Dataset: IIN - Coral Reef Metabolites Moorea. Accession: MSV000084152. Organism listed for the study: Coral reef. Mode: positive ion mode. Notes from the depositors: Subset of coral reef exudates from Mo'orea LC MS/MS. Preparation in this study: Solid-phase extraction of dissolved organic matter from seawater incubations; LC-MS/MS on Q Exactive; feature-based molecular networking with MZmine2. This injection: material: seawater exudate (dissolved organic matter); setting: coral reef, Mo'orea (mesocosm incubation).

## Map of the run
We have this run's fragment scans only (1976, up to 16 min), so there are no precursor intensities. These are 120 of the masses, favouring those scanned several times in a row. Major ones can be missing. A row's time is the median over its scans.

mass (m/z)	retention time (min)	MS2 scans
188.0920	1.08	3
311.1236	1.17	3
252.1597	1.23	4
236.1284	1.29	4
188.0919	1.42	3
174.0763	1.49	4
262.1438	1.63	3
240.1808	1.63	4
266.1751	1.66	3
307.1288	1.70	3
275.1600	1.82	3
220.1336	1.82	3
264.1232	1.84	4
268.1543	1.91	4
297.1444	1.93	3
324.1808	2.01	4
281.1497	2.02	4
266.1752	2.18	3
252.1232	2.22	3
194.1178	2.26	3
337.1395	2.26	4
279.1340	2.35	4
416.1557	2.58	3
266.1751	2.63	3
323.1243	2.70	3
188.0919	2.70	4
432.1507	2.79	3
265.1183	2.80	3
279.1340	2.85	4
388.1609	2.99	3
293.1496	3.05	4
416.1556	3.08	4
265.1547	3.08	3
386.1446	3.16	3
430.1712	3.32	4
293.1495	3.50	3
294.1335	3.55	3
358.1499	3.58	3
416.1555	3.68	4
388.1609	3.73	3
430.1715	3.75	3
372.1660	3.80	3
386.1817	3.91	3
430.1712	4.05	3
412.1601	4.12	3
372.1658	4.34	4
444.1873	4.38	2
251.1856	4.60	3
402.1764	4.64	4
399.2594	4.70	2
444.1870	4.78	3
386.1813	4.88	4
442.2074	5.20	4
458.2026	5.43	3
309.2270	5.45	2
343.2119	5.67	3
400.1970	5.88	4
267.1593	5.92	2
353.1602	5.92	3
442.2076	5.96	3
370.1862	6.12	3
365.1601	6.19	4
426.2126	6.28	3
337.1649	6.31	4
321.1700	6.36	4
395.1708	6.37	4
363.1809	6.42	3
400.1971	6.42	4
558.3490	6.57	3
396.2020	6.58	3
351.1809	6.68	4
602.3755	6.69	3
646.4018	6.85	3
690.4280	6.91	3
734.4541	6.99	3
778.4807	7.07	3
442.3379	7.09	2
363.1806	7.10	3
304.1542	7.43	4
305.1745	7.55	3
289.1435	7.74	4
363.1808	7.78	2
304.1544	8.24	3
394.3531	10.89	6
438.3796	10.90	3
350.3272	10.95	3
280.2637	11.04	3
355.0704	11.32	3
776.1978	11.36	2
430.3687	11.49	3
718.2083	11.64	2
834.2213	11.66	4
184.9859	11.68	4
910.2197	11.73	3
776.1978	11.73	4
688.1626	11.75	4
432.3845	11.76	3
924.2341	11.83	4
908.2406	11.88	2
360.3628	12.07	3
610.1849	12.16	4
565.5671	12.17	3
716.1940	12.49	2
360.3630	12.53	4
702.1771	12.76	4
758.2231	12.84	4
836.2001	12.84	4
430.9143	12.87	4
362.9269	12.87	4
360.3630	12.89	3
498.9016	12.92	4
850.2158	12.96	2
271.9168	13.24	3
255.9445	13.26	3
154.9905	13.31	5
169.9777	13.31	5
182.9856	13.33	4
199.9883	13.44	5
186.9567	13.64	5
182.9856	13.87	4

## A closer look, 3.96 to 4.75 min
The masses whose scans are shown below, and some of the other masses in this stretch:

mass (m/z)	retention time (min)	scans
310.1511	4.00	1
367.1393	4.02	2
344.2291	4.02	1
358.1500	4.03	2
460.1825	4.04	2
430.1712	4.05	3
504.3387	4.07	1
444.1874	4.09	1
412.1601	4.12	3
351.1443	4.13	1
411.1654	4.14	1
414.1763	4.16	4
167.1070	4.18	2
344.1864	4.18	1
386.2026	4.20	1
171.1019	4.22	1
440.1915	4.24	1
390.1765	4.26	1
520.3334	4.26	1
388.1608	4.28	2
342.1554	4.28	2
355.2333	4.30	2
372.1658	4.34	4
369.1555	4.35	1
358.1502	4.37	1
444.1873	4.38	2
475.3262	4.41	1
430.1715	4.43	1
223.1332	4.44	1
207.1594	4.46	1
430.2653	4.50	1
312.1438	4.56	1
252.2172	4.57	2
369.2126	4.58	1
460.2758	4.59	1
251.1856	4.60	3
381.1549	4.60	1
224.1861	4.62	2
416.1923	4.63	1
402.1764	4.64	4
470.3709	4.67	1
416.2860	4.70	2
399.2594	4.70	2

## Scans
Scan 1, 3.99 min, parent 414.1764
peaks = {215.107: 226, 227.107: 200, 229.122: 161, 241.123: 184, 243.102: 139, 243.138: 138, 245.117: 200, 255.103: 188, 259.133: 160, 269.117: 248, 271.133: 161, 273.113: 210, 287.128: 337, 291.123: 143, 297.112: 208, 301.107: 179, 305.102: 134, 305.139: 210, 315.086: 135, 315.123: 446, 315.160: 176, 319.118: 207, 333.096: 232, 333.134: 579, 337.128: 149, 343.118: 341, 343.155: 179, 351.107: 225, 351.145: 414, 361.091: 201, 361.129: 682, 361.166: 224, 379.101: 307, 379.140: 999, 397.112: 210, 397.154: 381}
Candidate ion formulas, none certain: C19H28NO9+ 0.60. Top candidate: [M+NH4]+ of C19H24O9. Under C19H28NO9+: assigned product ions: 379.140 C19H23O8+, 361.129 C19H21O7+, 351.145 C18H23O7+, 351.107 C17H19O8+, 343.118 C19H19O6+, 337.128 C17H21O7+, 333.134 C18H21O6+, 333.096 C17H17O7+, 319.118 C17H19O6+, 315.123 C18H19O5+, 315.086 C17H15O6+, 305.139 C17H21O5+, 305.102 C16H17O6+, 301.107 C17H17O5+, 297.112 C18H17O4+, 291.123 C16H19O5+, 287.128 C17H19O4+, 273.113 C16H17O4+, 271.133 C17H19O3+, 269.117 C17H17O3+, 259.133 C16H19O3+, 255.103 C16H15O3+, 245.117 C15H17O3+, 243.138 C16H19O2+, 241.123 C16H17O2+, 229.122 C15H17O2+, 227.107 C15H15O2+, 215.107 C14H15O2+. Losses from the precursor: H2O + NH3 to 379.140.

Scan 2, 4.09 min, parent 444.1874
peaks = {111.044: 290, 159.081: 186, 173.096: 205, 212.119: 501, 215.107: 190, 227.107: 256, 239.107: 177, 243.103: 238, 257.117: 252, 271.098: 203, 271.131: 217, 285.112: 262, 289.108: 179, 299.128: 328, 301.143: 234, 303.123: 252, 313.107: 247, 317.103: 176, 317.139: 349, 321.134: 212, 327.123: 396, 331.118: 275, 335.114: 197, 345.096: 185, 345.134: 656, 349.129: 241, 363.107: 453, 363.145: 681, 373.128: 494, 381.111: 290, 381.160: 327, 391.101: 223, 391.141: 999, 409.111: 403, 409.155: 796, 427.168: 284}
Ion C20H30NO10+, likely [M+NH4]+ of C20H26O10; structure open.
Peak formulas, by exact mass: 111.044 = C6H7O2+ | 159.081 = C11H11O+ | 173.096 = C12H13O+ | 215.107 = C14H15O2+ | 227.107 = C15H15O2+ | 239.107 = C16H15O2+ | 243.103 = C15H15O3+ | 285.112 = C17H17O4+ | 299.128 = C18H19O4+ | 301.143 = C18H21O4+ | 303.123 = C17H19O5+ | 313.107 = C18H17O5+ | 317.103 = C17H17O6+ | 317.139 = C18H21O5+ | 321.134 = C17H21O6+ | 327.123 = C19H19O5+ | 331.118 = C18H19O6+ | 335.114 = C17H19O7+ | 345.096 = C18H17O7+ | 345.134 = C19H21O6+ | 349.129 = C18H21O7+ | 363.107 = C18H19O8+ | 363.145 = C19H23O7+ | 373.128 = C20H21O7+

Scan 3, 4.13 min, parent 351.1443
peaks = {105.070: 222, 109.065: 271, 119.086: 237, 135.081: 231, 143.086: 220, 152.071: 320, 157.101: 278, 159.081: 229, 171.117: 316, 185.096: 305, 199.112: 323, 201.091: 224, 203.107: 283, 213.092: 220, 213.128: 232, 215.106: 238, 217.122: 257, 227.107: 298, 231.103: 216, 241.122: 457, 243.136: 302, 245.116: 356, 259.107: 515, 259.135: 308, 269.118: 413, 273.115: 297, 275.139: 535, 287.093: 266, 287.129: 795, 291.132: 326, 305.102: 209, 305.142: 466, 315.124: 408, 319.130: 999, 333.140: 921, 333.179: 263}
Losses from the precursor: 2 H2O to 315.124, C2H6O to 305.102, CH2O2 + H2O to 287.129. By mass alone: 171.117 C13H15+, 157.101 C12H13+, 152.071 C8H10NO2+, 143.086 C11H11+, 135.081 C9H11O+, 119.086 C9H11+, 109.065 C7H9O+, 105.070 C8H9+.

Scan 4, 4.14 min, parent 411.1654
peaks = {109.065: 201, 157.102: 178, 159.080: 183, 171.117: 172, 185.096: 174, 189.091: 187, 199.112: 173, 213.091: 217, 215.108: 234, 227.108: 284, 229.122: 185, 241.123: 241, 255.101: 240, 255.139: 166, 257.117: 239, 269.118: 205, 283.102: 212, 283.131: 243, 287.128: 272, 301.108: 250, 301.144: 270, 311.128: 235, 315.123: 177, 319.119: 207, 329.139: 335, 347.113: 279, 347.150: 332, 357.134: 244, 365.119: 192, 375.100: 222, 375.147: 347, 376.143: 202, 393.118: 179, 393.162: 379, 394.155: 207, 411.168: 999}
Ion formula C20H27O9+; adduct and structure open.
Peak formulas, by exact mass: 109.065 = C7H9O+ | 157.102 = C12H13+ | 159.080 = C11H11O+ | 171.117 = C13H15+ | 185.096 = C13H13O+ | 189.091 = C12H13O2+ | 199.112 = C14H15O+ | 213.091 = C14H13O2+ | 215.108 = C14H15O2+ | 227.108 = C15H15O2+ | 229.122 = C15H17O2+ | 241.123 = C16H17O2+ | 255.139 = C17H19O2+ | 257.117 = C16H17O3+ | 269.118 = C17H17O3+ | 283.102 = C10H19O9+ | 287.128 = C17H19O4+ | 301.108 = C17H17O5+ | 301.144 = C18H21O4+ | 311.128 = C19H19O4+ | 315.123 = C18H19O5+ | 319.119 = C17H19O6+ | 329.139 = C19H21O5+ | 347.113 = C18H19O7+ | 347.150 = C19H23O6+ | 357.134 = C20H21O6+ | 411.168 = C20H27O9+ precursor

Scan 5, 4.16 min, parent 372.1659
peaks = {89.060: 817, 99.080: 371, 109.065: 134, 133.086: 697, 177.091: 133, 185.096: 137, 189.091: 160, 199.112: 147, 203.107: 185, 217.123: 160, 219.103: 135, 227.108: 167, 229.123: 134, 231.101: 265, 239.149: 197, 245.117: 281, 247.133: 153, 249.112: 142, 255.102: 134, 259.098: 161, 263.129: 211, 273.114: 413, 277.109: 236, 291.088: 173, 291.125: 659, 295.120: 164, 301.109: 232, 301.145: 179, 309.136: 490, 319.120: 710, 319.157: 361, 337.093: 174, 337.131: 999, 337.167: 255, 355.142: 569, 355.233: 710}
Ion formula C17H26NO8+; adduct and structure open. A better scan would help confirm this.

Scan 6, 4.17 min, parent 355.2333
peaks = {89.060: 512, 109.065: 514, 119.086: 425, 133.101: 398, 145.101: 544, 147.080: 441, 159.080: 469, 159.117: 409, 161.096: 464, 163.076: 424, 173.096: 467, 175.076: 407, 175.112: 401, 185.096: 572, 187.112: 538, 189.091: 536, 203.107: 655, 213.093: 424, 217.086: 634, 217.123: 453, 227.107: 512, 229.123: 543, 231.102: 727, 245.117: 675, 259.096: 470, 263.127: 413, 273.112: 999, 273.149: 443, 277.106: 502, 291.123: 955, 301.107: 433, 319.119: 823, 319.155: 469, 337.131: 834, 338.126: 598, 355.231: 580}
Ion formula C16H35O8+; adduct and structure open. A better scan would help confirm this.

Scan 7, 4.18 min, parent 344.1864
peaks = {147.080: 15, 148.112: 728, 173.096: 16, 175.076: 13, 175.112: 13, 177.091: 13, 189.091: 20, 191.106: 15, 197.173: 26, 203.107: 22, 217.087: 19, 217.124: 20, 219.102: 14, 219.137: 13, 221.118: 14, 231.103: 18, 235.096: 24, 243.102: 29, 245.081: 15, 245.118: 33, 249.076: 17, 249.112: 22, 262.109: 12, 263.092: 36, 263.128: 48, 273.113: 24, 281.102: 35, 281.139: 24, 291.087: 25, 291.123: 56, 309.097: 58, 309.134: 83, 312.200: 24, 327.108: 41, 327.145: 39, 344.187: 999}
Best ion formula, uncertain: C20H26NO4+.
Peak formulas, by exact mass: 148.112 = C10H14N+ | 245.118 = C15H17O3+ | 263.128 = C15H19O4+ | 344.187 = C20H26NO4+ precursor

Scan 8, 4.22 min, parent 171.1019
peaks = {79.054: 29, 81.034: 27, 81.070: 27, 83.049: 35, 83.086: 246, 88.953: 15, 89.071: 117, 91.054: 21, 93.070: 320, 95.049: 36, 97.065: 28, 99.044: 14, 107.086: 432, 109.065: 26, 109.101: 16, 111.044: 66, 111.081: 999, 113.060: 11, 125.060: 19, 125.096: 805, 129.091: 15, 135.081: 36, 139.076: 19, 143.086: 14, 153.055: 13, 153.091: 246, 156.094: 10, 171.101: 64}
Ion C9H15O3+, likely [M+H]+ of C9H14O3; structure open.
Peak formulas, by exact mass: 83.086 = C6H11+ | 93.070 = C7H9+ | 107.086 = C8H11+ | 111.044 = C6H7O2+ | 111.081 = C7H11O+ | 125.096 = C8H13O+ | 153.091 = C9H13O2+ | 171.101 = C9H15O3+ precursor

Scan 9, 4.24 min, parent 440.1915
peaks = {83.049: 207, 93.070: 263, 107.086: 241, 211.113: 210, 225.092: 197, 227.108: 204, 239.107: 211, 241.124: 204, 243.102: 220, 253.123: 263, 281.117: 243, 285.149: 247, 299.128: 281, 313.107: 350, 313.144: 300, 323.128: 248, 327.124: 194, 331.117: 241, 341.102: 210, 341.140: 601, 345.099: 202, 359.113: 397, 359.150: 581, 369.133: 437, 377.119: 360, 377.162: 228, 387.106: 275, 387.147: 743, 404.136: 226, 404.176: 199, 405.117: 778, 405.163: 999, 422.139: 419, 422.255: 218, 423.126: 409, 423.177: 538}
Ion C21H30NO9+, likely [M+NH4]+ of C21H26O9; structure open.
Peak formulas, by exact mass: 83.049 = C5H7O+ | 93.070 = C7H9+ | 107.086 = C8H11+ | 211.113 = C15H15O+ | 225.092 = C15H13O2+ | 227.108 = C15H15O2+ | 239.107 = C16H15O2+ | 243.102 = C15H15O3+ | 281.117 = C18H17O3+ | 285.149 = C18H21O3+ | 299.128 = C18H19O4+ | 313.107 = C18H17O5+ | 313.144 = C19H21O4+ | 323.128 = C20H19O4+ | 327.124 = C19H19O5+ | 331.117 = C18H19O6+ | 341.102 = C19H17O6+ | 341.140 = C20H21O5+ | 345.099 = C18H17O7+ | 359.113 = C19H19O7+ | 359.150 = C20H23O6+ | 369.133 = C21H21O6+

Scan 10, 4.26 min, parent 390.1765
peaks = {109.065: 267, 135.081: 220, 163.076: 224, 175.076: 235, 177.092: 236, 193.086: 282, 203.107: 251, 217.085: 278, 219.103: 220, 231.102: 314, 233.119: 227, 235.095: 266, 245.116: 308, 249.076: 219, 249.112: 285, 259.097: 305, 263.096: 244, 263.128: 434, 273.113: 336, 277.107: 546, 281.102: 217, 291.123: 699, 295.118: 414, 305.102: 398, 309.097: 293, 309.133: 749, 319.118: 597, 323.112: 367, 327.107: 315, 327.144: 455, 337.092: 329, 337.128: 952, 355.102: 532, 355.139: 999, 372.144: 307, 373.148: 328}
Ion C17H28NO9+, likely [M+NH4]+ of C17H24O9; structure open.
Peak formulas, by exact mass: 109.065 = C7H9O+ | 135.081 = C9H11O+ | 163.076 = C10H11O2+ | 175.076 = C11H11O2+ | 177.092 = C11H13O2+ | 193.086 = C11H13O3+ | 203.107 = C13H15O2+ | 231.102 = C14H15O3+ | 233.119 = C14H17O3+ | 249.112 = C14H17O4+ | 259.097 = C15H15O4+ | 263.128 = C15H19O4+ | 273.113 = C16H17O4+ | 277.107 = C15H17O5+ | 281.102 = C14H17O6+ | 291.123 = C16H19O5+ | 295.118 = C15H19O6+ | 305.102 = C16H17O6+ | 309.097 = C15H17O7+ | 309.133 = C16H21O6+ | 319.118 = C17H19O6+ | 323.112 = C16H19O7+ | 327.107 = C15H19O8+ | 327.144 = C16H23O7+ | 337.128 = C17H21O7+ | 355.139 = C17H23O8+ | 373.148 = C17H25O9+

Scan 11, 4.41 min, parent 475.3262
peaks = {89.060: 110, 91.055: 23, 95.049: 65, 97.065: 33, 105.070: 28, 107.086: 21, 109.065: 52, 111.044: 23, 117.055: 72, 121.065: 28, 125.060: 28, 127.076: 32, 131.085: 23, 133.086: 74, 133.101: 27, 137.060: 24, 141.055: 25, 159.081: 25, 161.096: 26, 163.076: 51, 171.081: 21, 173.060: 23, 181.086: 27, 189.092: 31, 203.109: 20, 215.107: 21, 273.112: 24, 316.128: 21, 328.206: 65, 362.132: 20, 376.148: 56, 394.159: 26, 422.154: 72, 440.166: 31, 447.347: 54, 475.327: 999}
[M+Na]+ of C24H44N4O4; a weak lead is O=C1CCCCCNC(=O)CCCCCNC(=O)CCCCCNC(=O)CCCCCN1 or something close to it. Another ion of the same compound would help confirm this.
Peak formulas, by exact mass: 91.055 = C7H7+ | 95.049 = C6H7O+ | 97.065 = C6H9O+ | 105.070 = C8H9+ | 107.086 = C8H11+ | 109.065 = C7H9O+ | 111.044 = C6H7O2+ | 117.055 = C5H9O3+ | 121.065 = C8H9O+ | 125.060 = C7H9O2+ | 127.076 = C7H11O2+ | 131.085 = C10H11+ | 133.101 = C10H13+ | 137.060 = C8H9O2+ | 141.055 = C7H9O3+ | 159.081 = C11H11O+ | 161.096 = C11H13O+ | 163.076 = C10H11O2+ | 171.081 = C12H11O+ | 173.060 = C11H9O2+ | 181.086 = C10H13O3+ | 189.092 = C12H13O2+ | 215.107 = C14H15O2+ | 475.327 = C24H44N4NaO4+ precursor

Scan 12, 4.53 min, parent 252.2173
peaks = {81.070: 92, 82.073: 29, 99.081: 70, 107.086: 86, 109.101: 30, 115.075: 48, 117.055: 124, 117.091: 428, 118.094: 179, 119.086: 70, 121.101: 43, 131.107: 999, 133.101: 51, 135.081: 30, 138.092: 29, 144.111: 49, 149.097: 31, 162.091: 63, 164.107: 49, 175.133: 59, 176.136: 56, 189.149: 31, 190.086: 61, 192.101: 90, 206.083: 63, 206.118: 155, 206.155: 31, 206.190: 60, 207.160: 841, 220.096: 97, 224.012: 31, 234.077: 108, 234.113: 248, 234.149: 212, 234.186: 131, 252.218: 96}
Ion C12H30NO4+, likely [M+NH4]+ of C12H26O4; structure open.
Peak formulas, by exact mass: 81.070 = C6H9+ | 99.081 = C6H11O+ | 107.086 = C8H11+ | 115.075 = C6H11O2+ | 117.055 = C5H9O3+ | 117.091 = C6H13O2+ | 119.086 = C9H11+ | 121.101 = C9H13+ | 131.107 = C7H15O2+ | 133.101 = C10H13+ | 175.133 = C9H19O3+ | 207.160 = C10H23O4+ | 252.218 = C12H30NO4+ precursor

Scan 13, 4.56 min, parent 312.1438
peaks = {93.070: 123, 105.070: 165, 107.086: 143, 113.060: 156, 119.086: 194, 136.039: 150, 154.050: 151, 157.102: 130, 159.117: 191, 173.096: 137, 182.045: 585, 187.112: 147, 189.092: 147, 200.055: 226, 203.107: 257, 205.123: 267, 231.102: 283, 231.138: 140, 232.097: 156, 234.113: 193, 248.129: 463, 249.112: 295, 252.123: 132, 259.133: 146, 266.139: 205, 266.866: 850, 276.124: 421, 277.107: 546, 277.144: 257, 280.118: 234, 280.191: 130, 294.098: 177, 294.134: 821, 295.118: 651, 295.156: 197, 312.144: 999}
Best ion formula, uncertain: C15H22NO6+.
Peak formulas, by exact mass: 93.070 = C7H9+ | 105.070 = C8H9+ | 107.086 = C8H11+ | 113.060 = C6H9O2+ | 119.086 = C9H11+ | 136.039 = C7H6NO2+ | 154.050 = C7H8NO3+ | 157.102 = C12H13+ | 159.117 = C12H15+ | 173.096 = C12H13O+ | 182.045 = C8H8NO4+ | 187.112 = C13H15O+ | 189.092 = C12H13O2+ | 200.055 = C8H10NO5+ | 203.107 = C13H15O2+ | 205.123 = C13H17O2+ | 231.102 = C14H15O3+ | 232.097 = C13H14NO3+ | 234.113 = C13H16NO3+ | 248.129 = C14H18NO3+ | 249.112 = C14H17O4+ | 252.123 = C13H18NO4+ | 266.139 = C14H20NO4+ | 276.124 = C15H18NO4+ | 277.107 = C15H17O5+ | 280.118 = C14H18NO5+ | 294.134 = C15H20NO5+ | 295.118 = C15H19O6+ | 312.144 = C15H22NO6+ precursor

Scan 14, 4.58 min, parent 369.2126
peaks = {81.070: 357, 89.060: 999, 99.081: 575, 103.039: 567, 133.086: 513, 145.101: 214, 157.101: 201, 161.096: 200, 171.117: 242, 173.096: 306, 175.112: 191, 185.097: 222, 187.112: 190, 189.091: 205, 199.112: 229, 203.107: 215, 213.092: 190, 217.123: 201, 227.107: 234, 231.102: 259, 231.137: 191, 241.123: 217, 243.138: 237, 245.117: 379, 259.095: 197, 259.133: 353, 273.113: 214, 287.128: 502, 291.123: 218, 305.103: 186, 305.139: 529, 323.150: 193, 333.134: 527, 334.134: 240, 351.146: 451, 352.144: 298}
Ion C16H33O9+, likely [M+H]+ of C16H32O9; structure open.

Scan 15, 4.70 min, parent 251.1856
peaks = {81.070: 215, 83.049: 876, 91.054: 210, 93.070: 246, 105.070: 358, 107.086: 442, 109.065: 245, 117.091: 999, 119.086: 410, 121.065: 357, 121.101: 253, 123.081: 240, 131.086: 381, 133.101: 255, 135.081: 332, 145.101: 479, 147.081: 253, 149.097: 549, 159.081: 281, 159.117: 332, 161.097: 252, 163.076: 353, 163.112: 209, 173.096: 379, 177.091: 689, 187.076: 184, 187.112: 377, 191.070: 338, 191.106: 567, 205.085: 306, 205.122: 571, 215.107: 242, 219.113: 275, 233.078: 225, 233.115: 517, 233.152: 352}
By mass alone: 117.091 C6H13O2+.

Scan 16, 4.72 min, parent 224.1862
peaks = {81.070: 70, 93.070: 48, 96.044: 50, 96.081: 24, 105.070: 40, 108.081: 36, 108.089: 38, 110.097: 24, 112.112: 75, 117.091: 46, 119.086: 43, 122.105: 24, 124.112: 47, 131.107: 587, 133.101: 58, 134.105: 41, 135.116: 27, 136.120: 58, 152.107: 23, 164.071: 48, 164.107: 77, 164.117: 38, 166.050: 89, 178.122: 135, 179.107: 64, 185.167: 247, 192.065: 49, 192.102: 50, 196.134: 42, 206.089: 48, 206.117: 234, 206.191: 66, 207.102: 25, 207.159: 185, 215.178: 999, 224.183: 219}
Ion C10H26NO4+, likely [M+NH4]+ of C10H22O4; structure open.

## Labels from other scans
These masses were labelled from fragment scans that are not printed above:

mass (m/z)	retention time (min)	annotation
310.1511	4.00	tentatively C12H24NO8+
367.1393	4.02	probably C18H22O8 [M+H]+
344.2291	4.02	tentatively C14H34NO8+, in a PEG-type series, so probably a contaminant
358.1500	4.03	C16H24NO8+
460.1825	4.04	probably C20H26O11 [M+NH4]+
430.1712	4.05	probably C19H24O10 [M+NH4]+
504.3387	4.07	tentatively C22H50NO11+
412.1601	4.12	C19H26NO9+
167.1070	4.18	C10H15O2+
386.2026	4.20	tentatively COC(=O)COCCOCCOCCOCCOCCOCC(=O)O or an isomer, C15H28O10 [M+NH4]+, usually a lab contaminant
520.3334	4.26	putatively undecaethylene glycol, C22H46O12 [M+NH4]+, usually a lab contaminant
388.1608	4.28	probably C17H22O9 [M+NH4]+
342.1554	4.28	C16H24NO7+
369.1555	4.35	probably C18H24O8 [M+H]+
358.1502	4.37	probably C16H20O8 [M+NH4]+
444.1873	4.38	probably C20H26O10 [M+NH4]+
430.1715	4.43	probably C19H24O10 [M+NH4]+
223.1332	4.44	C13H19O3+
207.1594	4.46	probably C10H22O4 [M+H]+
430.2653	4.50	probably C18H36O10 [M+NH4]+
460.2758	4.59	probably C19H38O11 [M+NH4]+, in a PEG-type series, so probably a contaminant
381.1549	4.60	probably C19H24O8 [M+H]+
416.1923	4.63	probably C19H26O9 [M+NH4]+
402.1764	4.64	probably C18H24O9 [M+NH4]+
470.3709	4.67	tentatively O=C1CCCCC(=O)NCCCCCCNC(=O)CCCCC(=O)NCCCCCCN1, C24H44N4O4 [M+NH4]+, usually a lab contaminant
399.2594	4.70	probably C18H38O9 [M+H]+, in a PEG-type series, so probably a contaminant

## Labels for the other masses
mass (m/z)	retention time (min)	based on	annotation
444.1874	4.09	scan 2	probably C20H26O10 [M+NH4]+
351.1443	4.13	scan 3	unknown
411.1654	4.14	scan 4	C20H27O9+
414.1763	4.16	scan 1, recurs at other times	unknown (perhaps background, or a peak's tail)
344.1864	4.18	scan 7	tentatively C20H26NO4+
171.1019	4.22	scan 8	probably C9H14O3 [M+H]+
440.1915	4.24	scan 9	probably C21H26O9 [M+NH4]+
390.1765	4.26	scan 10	probably C17H24O9 [M+NH4]+
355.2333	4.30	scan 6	probably C16H35O8+, in a PEG-type series, so probably a contaminant
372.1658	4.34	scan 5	probably C17H26NO8+
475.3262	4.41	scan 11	tentatively O=C1CCCCCNC(=O)CCCCCNC(=O)CCCCCNC(=O)CCCCCN1 or an isomer, C24H44N4O4 [M+Na]+, usually a lab contaminant
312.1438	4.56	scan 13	tentatively C15H22NO6+
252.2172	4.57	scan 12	probably C12H26O4 [M+NH4]+
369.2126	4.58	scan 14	probably C16H32O9 [M+H]+
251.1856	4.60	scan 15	unknown
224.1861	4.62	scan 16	probably C10H22O4 [M+NH4]+
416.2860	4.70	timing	probably [M+NH4]+ of the molecule that gives 399.2594 (C18H38O9), in a PEG-type series, so probably a contaminant

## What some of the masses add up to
- At 4.70 min, 2 masses probably come from one molecule, C18H38O9, in a PEG-type series, so probably a contaminant: 399.2594 [M+H]+ and 416.2860 [M+NH4]+.